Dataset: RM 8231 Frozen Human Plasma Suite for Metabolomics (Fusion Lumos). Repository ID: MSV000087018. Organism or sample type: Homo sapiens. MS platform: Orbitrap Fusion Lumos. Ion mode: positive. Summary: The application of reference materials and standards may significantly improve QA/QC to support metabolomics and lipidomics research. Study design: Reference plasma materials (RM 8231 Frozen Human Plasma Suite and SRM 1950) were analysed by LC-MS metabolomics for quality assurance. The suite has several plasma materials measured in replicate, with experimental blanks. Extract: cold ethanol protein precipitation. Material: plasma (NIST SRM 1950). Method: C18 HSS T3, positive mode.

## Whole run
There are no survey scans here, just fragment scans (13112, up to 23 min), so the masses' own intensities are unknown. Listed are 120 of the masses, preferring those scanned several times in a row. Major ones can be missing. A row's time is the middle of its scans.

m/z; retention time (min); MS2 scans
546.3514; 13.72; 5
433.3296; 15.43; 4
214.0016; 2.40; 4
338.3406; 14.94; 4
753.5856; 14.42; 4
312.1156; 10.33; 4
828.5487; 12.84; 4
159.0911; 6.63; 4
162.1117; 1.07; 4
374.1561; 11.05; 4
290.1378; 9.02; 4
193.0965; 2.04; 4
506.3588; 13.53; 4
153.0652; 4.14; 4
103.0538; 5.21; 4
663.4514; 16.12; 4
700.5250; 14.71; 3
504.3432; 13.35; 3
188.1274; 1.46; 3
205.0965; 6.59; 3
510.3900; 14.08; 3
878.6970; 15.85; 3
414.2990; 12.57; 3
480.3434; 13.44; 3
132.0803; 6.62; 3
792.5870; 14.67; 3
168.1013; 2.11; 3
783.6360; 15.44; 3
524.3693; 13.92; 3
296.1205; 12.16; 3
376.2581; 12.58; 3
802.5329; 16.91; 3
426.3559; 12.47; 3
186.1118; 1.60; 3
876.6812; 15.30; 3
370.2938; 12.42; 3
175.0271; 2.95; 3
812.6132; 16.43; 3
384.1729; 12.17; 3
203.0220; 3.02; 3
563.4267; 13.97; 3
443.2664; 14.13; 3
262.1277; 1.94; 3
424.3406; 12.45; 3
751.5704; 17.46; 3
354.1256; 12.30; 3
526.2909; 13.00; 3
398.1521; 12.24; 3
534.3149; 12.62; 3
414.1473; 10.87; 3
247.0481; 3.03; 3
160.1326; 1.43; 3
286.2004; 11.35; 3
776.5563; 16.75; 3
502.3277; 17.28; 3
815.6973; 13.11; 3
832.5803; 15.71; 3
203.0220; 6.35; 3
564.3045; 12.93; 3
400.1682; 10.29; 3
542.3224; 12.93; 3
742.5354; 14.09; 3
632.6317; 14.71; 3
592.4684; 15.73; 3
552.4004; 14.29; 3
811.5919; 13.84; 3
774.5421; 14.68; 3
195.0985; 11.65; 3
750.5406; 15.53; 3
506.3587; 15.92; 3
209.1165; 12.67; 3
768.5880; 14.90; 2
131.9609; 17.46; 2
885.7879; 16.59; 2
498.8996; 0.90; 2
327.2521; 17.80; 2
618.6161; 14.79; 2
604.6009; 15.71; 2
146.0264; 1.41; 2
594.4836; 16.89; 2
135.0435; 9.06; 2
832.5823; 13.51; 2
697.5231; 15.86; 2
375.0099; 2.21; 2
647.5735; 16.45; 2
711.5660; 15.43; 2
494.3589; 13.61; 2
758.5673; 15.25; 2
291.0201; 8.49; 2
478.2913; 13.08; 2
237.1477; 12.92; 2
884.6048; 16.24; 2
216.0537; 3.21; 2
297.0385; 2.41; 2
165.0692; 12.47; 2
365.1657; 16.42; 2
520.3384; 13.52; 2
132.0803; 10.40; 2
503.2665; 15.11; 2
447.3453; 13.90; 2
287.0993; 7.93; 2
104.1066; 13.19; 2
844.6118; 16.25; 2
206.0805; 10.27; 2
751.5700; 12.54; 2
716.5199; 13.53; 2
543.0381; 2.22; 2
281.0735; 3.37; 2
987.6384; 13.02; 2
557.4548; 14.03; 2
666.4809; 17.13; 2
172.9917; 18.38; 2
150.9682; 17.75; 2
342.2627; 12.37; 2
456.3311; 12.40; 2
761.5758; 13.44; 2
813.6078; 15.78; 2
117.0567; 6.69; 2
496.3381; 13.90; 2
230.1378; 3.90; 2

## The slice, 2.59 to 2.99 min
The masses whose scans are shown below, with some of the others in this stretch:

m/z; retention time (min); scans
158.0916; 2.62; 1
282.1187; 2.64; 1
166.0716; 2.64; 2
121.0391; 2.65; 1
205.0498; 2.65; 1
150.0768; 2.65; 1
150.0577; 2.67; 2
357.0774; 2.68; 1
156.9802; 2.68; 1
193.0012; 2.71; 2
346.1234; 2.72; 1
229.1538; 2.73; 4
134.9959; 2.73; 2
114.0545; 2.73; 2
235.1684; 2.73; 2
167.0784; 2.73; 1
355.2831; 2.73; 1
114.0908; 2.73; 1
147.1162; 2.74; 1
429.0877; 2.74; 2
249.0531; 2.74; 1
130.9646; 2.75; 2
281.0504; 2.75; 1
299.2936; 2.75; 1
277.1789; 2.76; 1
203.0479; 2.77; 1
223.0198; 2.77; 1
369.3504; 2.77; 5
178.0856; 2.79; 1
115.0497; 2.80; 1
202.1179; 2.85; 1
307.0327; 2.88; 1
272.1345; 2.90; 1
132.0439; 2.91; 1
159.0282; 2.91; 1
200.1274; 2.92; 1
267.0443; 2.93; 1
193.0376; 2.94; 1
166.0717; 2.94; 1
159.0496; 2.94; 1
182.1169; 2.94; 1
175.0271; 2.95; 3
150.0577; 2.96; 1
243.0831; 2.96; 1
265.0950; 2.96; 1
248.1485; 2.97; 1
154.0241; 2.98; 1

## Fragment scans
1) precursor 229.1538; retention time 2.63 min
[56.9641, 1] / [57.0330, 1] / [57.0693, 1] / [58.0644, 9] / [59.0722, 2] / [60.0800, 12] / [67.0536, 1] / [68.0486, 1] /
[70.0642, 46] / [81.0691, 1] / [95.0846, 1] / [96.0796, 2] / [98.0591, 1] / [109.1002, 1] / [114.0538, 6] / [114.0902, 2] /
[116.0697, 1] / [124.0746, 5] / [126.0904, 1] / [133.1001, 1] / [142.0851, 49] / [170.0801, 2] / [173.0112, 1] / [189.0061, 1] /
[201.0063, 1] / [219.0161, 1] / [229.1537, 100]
Tentatively Tmap, CC(C(=O)N1CCCC1C(=O)[O-])[N+](C)(C)C (C11H21N2O3, [M]+). Confidence 0.70. Class: Carboxylic acids and derivatives.
Fragment ions: 229.1537 C11H21N2O3+ (precursor) | 170.0801 C8H12NO3+ (C3H9N lost) | 142.0851 C7H12NO2+ (C4H9NO lost) | 124.0746 C7H10NO+ | 114.0902 C6H12NO+ | 114.0538 C5H8NO2+ | 70.0642 C4H8N+ | 60.0800 C3H10N+ | 58.0644 C3H8N+
Ranked candidates for C11H20N2O3 [M]+: Tmap, CC(C(=O)N1CCCC1C(=O)[O-])[N+](C)(C)C (0.70) | other (0.30)

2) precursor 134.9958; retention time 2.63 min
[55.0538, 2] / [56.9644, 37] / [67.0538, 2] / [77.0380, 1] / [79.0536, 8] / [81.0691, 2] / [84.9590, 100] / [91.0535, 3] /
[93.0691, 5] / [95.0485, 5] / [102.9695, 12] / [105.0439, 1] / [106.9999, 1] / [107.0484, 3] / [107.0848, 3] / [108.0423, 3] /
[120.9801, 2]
Likely calcium adduct ion: CaC2H7O4+. Confidence 0.78.

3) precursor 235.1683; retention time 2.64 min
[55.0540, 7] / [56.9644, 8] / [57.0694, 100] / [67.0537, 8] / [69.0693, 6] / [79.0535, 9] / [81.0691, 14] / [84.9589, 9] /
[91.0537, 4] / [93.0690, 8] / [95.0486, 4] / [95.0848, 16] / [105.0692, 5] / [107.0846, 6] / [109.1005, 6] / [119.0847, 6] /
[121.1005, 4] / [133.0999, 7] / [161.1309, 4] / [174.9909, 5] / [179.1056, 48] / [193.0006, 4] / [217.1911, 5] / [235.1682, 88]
[M+H]+ of C15H22O2; a weak lead is 3,5-Ditert-butyl-4-hydroxybenzaldehyde, CC(C)(C)c1cc(C=O)cc(C(C)(C)C)c1O or something close to it. Confidence 0.53.
Fragment ions: 235.1682 C15H23O2+ (precursor) | 179.1056 C11H15O2+ (C4H8 lost) | 161.1309 C12H17+ (C3H6O2 lost) | 133.0999 C10H13+ | 121.1005 C9H13+ | 119.0847 C9H11+ | 109.1005 C8H13+ | 107.0846 C8H11+ | 105.0692 C8H9+ | 95.0848 C7H11+ | 93.0690 C7H9+ | 91.0537 C7H7+ | 81.0691 C6H9+ | 79.0535 C6H7+ | 69.0693 C5H9+ | 67.0537 C5H7+ | 57.0694 C4H9+ | 55.0540 C4H7+
Ranked candidates for C15H22O2 [M+H]+: 3,5-Ditert-butyl-4-hydroxybenzaldehyde, CC(C)(C)c1cc(C=O)cc(C(C)(C)C)c1O (0.36) | 3,5-Di-tert-butylsalicylaldehyde, CC(C)(C)c1cc(C=O)c(O)c(C(C)(C)C)c1 (0.12) | other (0.52)

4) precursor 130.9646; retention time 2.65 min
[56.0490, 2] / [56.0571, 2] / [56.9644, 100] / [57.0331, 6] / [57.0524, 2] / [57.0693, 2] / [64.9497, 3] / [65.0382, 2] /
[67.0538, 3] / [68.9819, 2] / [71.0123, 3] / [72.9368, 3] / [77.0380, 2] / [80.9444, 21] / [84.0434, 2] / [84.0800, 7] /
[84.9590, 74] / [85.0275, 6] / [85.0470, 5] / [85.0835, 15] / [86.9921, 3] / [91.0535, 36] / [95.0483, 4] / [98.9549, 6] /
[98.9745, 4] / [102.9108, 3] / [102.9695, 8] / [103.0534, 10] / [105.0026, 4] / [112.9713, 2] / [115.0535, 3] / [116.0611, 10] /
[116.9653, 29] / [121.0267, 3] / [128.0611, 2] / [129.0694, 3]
Neutral losses: CH2O2 to 84.9590, C2H2O3 to 56.9644.

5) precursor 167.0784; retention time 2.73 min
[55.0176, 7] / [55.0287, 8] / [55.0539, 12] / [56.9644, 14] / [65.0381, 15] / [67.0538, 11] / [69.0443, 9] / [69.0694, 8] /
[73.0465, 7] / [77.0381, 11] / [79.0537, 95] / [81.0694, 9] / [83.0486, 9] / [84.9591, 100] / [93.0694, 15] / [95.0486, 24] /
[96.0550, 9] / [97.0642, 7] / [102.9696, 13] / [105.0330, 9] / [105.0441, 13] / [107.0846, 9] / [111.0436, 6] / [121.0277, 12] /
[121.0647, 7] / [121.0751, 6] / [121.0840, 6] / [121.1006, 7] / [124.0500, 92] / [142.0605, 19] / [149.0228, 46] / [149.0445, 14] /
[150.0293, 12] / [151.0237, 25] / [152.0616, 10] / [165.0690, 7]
Low-mass fragments fit 124.0500 C5H6N3O+, 97.0642 C6H9O+, 96.0550 C4H6N3+, 83.0486 C5H7O+, 69.0694 C5H9+, 69.0443 C3H5N2+, 67.0538 C5H7+, 55.0539 C4H7+, 55.0287 C2H3N2+, 55.0176 C3H3O+.

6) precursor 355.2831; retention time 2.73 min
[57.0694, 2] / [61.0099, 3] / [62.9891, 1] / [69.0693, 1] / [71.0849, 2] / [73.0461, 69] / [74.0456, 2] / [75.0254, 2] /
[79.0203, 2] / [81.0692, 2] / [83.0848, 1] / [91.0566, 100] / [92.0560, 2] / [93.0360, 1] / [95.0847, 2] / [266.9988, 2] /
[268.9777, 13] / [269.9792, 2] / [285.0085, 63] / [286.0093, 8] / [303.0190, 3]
Likely siloxane background ion. Confidence 0.95.

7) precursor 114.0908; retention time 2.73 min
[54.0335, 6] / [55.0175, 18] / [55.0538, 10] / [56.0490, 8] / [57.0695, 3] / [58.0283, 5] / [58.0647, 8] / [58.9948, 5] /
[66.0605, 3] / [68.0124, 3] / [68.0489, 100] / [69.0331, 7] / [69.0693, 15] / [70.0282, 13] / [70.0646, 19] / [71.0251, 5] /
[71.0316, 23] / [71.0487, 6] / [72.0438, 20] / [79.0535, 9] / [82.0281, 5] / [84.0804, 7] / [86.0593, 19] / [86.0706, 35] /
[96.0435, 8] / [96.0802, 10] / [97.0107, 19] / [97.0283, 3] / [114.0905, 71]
Ion C6H12NO+, likely [M+H]+ of C6H11NO; structure open. Confidence 0.72.
Fragment ions: 114.0905 C6H12NO+ (precursor) | 96.0802 C6H10N+ (H2O lost) | 86.0593 C4H8NO+ (C2H4 lost) | 84.0804 C5H10N+ (CH2O lost) | 79.0535 C6H7+ (H2O + NH3 lost) | 72.0438 C3H6NO+ (C3H6 lost) | 71.0487 C4H7O+ (C2H5N lost) | 70.0646 C4H8N+ (C2H4O lost) | 70.0282 C3H4NO+ (C3H8 lost) | 69.0693 C5H9+ (CH3NO lost) | 69.0331 C4H5O+ (C2H7N lost) | 68.0489 C4H6N+ (C2H6O lost) | 58.0647 C3H8N+ (C3H4O lost) | 58.0283 C2H4NO+ (C4H8 lost) | 56.0490 C3H6N+ (C3H6O lost) | 55.0538 C4H7+ (C2H5NO lost) | 55.0175 C3H3O+ (C3H9N lost) | 54.0335 C3H4N+ (C3H8O lost)
Ranked candidates for C6H11NO [M+H]+: Caprolactam, OC1=NCCCCC1 (0.33) | 2-imino-4-methylpentanal, CC(C)CC(=N)C=O (0.05) | 2-iminohexanal, CCCCC(=N)C=O (0.05) | other (0.57)

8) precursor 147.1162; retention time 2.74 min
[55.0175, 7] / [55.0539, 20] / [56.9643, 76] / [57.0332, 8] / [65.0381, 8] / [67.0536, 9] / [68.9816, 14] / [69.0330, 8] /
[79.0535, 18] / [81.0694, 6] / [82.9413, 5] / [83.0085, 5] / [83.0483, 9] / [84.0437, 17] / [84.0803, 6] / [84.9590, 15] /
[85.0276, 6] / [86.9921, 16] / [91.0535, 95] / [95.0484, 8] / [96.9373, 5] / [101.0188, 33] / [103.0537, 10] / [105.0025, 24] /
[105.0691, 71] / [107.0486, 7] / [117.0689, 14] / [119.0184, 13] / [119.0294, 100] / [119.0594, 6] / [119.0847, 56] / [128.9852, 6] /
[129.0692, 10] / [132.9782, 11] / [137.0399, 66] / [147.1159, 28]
The ion is C11H15+. Some main peaks are unassigned, so the spectrum may be mixed.

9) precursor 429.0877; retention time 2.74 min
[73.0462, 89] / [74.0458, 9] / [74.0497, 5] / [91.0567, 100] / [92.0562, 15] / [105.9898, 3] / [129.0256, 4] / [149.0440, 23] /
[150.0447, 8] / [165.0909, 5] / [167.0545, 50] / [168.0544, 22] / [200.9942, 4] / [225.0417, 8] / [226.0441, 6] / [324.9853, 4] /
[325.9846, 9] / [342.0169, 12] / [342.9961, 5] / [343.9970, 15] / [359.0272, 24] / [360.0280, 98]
Likely siloxane background ion. A better scan would help confirm this. Confidence 0.93.

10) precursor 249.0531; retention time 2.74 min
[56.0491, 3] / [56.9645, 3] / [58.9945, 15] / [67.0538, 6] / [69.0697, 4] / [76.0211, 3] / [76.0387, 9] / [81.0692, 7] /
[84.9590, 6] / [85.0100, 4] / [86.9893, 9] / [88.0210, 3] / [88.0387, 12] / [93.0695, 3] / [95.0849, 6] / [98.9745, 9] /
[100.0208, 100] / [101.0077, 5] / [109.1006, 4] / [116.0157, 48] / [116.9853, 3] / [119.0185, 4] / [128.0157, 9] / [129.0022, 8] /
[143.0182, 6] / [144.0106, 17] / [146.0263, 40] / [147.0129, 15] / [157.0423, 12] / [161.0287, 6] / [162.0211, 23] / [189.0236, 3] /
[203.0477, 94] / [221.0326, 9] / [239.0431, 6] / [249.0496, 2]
Ion C8H13N2O5S+, likely [M+H]+ of C8H12N2O5S; structure open. Confidence 0.97. Class: Carboxylic acids and derivatives.
Fragment ions: 249.0496 C8H13N2O5S+ (precursor) | 203.0477 C7H11N2O3S+ (CH2O2 lost) | 162.0211 C5H8NO3S+ (C3H5NO2 lost) | 157.0423 C6H9N2OS+ (C2H4O4 lost) | 146.0263 C5H8NO2S+ | 144.0106 C5H6NO2S+ | 128.0157 C5H6NOS+ | 116.0157 C4H6NOS+ | 109.1006 C8H13+ | 100.0208 C4H6NS+ | 98.9745 H3O4S+ | 95.0849 C7H11+ | 88.0387 C3H6NO2+ | 86.9893 C3H3OS+ | 81.0692 C6H9+ | 76.0387 C2H6NO2+ | 67.0538 C5H7+ | 58.9945 C2H3S+
Ranked candidates for C8H12N2O5S [M+H]+: CC1(C(=O)O)NC(C(=O)NCC(=O)O)CS1 (in silico) (0.17) | O=C(O)CNC(=O)C1CSCC(C(=O)O)N1 (in silico) (0.03) | other (0.80)

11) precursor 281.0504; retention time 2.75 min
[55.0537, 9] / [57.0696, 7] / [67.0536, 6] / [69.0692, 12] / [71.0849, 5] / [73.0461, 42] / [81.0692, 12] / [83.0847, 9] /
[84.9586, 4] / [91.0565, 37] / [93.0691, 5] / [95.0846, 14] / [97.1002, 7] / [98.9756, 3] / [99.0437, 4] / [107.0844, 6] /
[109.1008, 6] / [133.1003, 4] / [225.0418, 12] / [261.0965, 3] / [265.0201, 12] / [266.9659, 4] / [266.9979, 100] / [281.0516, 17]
Likely siloxane background ion. Confidence 0.95.

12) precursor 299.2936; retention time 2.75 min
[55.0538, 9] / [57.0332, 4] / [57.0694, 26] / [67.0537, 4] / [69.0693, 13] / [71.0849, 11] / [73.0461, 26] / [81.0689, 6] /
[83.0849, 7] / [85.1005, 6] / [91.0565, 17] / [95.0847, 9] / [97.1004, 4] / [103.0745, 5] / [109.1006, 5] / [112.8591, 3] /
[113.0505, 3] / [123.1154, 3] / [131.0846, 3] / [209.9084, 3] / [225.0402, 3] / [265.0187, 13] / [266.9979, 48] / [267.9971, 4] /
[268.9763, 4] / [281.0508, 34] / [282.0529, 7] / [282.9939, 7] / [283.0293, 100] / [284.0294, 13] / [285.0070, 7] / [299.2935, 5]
Ion C19H39O2+, likely [M+H]+ of C19H38O2; structure open.

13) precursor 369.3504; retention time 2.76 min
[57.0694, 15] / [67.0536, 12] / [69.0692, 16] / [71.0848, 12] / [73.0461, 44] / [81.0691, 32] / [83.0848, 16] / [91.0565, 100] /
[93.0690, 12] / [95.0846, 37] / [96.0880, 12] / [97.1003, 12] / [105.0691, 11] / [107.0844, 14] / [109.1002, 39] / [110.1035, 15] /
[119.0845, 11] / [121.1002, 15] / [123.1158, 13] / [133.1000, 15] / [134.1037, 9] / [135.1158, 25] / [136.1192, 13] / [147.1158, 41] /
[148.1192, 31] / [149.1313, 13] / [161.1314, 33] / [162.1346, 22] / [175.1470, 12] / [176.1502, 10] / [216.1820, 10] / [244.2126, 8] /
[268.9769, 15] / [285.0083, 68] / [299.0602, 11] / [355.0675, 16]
The ion is C27H45+. Confidence 0.98. Class: Steroids and steroid derivatives. A better scan would help confirm this.
Fragment ions: 175.1470 C13H19+ | 161.1314 C12H17+ | 149.1313 C11H17+ | 147.1158 C11H15+ | 135.1158 C10H15+ | 133.1000 C10H13+ | 123.1158 C9H15+ | 121.1002 C9H13+ | 119.0845 C9H11+ | 109.1002 C8H13+ | 107.0844 C8H11+ | 105.0691 C8H9+ | 97.1003 C7H13+ | 95.0846 C7H11+ | 93.0690 C7H9+ | 83.0848 C6H11+ | 81.0691 C6H9+ | 71.0848 C5H11+ | 69.0692 C5H9+ | 67.0536 C5H7+ | 57.0694 C4H9+
Ranked candidates: Cholestan-3-One, CC(C)CCCC(C)C1CCC2C3CCC4CC(=O)CCC4(C)C3CCC12C as [M+H-H2O]+ (0.16) | 5-beta-cholestan-3-beta,6-beta-diol, CC(C)CCCC(C)C1CCC2C3CC(O)C4CC(O)CCC4(C)C3CCC12C as [M+H-2H2O]+ (0.06) | 5beta-cholestane-3alpha,7alpha-diol, CC(C)CCCC(C)C1CCC2C3C(O)CC4CC(O)CCC4(C)C3CCC12C as [M+H-2H2O]+ (0.06) | 5alpha-Hydroxycholesterol, CC(C)CCCC(C)C1CCC2C3CCC4(O)CC(O)CCC4(C)C3CCC12C as [M+H-2H2O]+ (0.05) | CC(C)CCCC(C)C1CCC2C3CCC4CC(O)CC(O)C4(C)C3CCC12C as [M+H-2H2O]+ (0.05) | other (0.62)

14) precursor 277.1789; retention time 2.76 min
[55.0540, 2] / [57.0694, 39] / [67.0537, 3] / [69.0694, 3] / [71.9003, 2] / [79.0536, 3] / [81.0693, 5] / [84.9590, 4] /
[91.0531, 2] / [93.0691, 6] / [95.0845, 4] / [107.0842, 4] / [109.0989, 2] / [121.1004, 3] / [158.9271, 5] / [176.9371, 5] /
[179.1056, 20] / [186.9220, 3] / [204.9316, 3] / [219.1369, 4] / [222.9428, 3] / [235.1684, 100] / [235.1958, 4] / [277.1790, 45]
Ion C17H25O3+, likely [M+H]+ of C17H24O3; structure open. Confidence 0.79.
Fragment ions: 277.1790 C17H25O3+ (precursor) | 235.1684 C15H23O2+ (C2H2O lost) | 179.1056 C11H15O2+ (C6H10O lost) | 95.0845 C7H11+ | 93.0691 C7H9+ | 81.0693 C6H9+ | 57.0694 C4H9+
Ranked candidates for C17H24O3 [M+H]+: (2,6-ditert-butyl-4-formylphenyl) acetate, CC(=O)Oc1c(C(C)(C)C)cc(C=O)cc1C(C)(C)C (0.28) | (2,4-ditert-butyl-6-formylphenyl) acetate, CC(=O)Oc1c(C=O)cc(C(C)(C)C)cc1C(C)(C)C (0.05) | (3,6-ditert-butyl-2-formylphenyl) acetate, CC(=O)Oc1c(C(C)(C)C)ccc(C(C)(C)C)c1C=O (0.03) | CC(=O)OC=C1C=C(C(C)(C)C)C(=O)C(C(C)(C)C)=C1 (0.03) | other (0.61)

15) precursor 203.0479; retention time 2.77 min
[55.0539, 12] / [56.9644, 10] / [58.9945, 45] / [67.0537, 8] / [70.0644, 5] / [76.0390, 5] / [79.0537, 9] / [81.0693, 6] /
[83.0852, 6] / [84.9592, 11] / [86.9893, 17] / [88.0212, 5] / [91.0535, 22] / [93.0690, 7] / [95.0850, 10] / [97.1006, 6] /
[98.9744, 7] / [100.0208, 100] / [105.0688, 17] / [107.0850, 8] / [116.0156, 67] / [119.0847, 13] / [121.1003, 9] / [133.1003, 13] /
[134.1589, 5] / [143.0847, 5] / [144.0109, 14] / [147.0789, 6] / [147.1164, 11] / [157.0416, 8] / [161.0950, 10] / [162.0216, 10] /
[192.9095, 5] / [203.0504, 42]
Ion formula probably C7H11N2O3S+. Confidence 0.88.
Fragment ions: 162.0216 C5H8NO3S+ (C2H3N lost) | 157.0416 C6H9N2OS+ (CH2O2 lost) | 144.0109 C5H6NO2S+ (C2H5NO lost) | 116.0156 C4H6NOS+ (C3H5NO2 lost) | 100.0208 C4H6NS+ | 95.0850 C7H11+ | 93.0690 C7H9+ | 91.0535 C7H7+ | 88.0212 C3H6NS+ | 86.9893 C3H3OS+ | 83.0852 C6H11+ | 81.0693 C6H9+ | 79.0537 C6H7+ | 76.0390 C2H6NO2+ | 70.0644 C4H8N+ | 67.0537 C5H7+ | 58.9945 C2H3S+ | 55.0539 C4H7+

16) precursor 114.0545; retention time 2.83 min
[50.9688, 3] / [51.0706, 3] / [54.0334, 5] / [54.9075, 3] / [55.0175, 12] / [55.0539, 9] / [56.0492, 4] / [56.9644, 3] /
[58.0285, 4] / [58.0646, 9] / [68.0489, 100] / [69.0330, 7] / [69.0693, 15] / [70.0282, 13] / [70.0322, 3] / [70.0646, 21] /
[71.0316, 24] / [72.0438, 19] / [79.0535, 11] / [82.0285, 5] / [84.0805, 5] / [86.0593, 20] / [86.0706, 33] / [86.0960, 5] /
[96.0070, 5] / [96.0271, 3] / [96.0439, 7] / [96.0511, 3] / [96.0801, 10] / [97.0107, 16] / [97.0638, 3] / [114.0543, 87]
Ion C5H8NO2+, likely [M+H]+ of C5H7NO2; structure open. Confidence 0.87.
Fragment ions: 114.0543 C5H8NO2+ (precursor) | 96.0439 C5H6NO+ (H2O lost) | 86.0593 C4H8NO+ (CO lost) | 82.0285 C4H4NO+ (CH4O lost) | 72.0438 C3H6NO+ (C2H2O lost) | 70.0646 C4H8N+ (CO2 lost) | 70.0282 C3H4NO+ (C2H4O lost) | 69.0330 C4H5O+ (CH3NO lost) | 68.0489 C4H6N+ (CH2O2 lost) | 58.0646 C3H8N+ (C2O2 lost) | 58.0285 C2H4NO+ (C3H4O lost) | 56.0492 C3H6N+ (C2H2O2 lost) | 55.0539 C4H7+ (CHNO2 lost) | 55.0175 C3H3O+ (C2H5NO lost) | 54.0334 C3H4N+ (C2H4O2 lost)

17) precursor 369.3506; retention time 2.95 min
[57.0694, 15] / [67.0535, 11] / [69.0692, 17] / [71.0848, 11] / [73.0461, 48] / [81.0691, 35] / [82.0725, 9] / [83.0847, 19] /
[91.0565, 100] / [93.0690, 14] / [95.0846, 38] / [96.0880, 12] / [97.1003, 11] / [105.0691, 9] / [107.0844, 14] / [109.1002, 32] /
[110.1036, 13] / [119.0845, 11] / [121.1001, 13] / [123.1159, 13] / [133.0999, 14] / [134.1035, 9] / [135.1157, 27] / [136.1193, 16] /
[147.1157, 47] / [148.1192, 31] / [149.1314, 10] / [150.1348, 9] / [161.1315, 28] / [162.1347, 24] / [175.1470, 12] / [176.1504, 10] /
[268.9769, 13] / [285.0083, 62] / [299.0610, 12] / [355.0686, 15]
The ion is C27H45+. Confidence 0.98. Class: Steroids and steroid derivatives. A better scan would help confirm this.
Fragment ions: 175.1470 C13H19+ | 161.1315 C12H17+ | 149.1314 C11H17+ | 147.1157 C11H15+ | 135.1157 C10H15+ | 133.0999 C10H13+ | 123.1159 C9H15+ | 121.1001 C9H13+ | 119.0845 C9H11+ | 109.1002 C8H13+ | 107.0844 C8H11+ | 105.0691 C8H9+ | 97.1003 C7H13+ | 95.0846 C7H11+ | 93.0690 C7H9+ | 83.0847 C6H11+ | 81.0691 C6H9+ | 71.0848 C5H11+ | 69.0692 C5H9+ | 67.0535 C5H7+ | 57.0694 C4H9+
Ranked candidates: Cholestan-3-One, CC(C)CCCC(C)C1CCC2C3CCC4CC(=O)CCC4(C)C3CCC12C as [M+H-H2O]+ (0.16) | 5-beta-cholestan-3-beta,6-beta-diol, CC(C)CCCC(C)C1CCC2C3CC(O)C4CC(O)CCC4(C)C3CCC12C as [M+H-2H2O]+ (0.06) | 5beta-cholestane-3alpha,7alpha-diol, CC(C)CCCC(C)C1CCC2C3C(O)CC4CC(O)CCC4(C)C3CCC12C as [M+H-2H2O]+ (0.06) | 5alpha-Hydroxycholesterol, CC(C)CCCC(C)C1CCC2C3CCC4(O)CC(O)CCC4(C)C3CCC12C as [M+H-2H2O]+ (0.05) | CC(C)CCCC(C)C1CCC2C3CCC4CC(O)CC(O)C4(C)C3CCC12C as [M+H-2H2O]+ (0.05) | other (0.62)

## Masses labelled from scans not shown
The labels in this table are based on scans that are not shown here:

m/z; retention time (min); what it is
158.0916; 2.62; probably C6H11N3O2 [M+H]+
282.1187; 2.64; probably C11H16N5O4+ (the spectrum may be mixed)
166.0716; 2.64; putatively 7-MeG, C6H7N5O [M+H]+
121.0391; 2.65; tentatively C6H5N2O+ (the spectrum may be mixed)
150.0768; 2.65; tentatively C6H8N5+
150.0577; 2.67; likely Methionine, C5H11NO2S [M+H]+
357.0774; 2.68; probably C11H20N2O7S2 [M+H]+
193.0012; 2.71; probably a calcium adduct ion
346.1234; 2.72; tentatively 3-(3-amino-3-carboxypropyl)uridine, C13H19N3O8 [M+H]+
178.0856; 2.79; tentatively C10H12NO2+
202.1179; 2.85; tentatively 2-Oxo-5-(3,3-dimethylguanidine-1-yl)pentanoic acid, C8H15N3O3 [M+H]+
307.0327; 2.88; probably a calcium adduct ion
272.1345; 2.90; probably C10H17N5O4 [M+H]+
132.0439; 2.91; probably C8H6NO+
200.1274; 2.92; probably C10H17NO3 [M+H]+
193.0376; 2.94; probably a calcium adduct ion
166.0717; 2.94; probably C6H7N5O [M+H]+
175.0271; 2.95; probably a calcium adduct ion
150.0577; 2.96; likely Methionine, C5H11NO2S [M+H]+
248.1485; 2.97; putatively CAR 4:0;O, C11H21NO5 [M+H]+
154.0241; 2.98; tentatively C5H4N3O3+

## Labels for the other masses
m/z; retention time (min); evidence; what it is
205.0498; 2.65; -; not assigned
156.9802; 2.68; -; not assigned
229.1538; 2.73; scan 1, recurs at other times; tentatively Tmap, C11H21N2O3 [M]+ (perhaps background, or a peak's tail)
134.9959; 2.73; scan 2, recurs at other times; probably a calcium adduct ion (perhaps background, or a peak's tail)
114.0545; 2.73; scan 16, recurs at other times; probably C5H7NO2 [M+H]+ (perhaps background, or a peak's tail)
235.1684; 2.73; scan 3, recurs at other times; tentatively 3,5-Ditert-butyl-4-hydroxybenzaldehyde or an isomer, C15H22O2 [M+H]+, usually a lab contaminant (perhaps background, or a peak's tail)
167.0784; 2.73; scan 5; not assigned
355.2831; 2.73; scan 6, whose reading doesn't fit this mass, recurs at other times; not assigned (perhaps background, or a peak's tail)
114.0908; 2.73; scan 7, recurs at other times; probably C6H11NO [M+H]+ (perhaps background, or a peak's tail)
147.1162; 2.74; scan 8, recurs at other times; probably C11H15+ (the spectrum may be mixed) (perhaps background, or a peak's tail)
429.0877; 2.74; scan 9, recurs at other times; probably a siloxane background ion (perhaps background, or a peak's tail)
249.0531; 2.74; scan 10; probably C8H12N2O5S [M+H]+
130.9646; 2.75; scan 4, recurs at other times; not assigned (perhaps background, or a peak's tail)
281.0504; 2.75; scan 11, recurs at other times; probably a siloxane background ion (perhaps background, or a peak's tail)
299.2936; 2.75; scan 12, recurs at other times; probably C19H38O2 [M+H]+ (perhaps background, or a peak's tail)
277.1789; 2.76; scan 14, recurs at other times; probably C17H24O3 [M+H]+ (perhaps background, or a peak's tail)
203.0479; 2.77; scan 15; tentatively C7H11N2O3S+
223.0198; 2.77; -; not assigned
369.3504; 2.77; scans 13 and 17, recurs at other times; probably C27H45+ (perhaps background, or a peak's tail)
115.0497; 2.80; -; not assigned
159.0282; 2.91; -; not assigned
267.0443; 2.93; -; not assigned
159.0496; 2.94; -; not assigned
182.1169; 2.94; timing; probably [M+H-H2O]+ of the molecule that gives 200.1274 (C10H17NO3)
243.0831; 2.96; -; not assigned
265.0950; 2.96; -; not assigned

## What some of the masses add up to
- At 2.92 min, 2 masses probably come from one molecule, C10H17NO3: 200.1274 [M+H]+ and 182.1169 [M+H-H2O]+.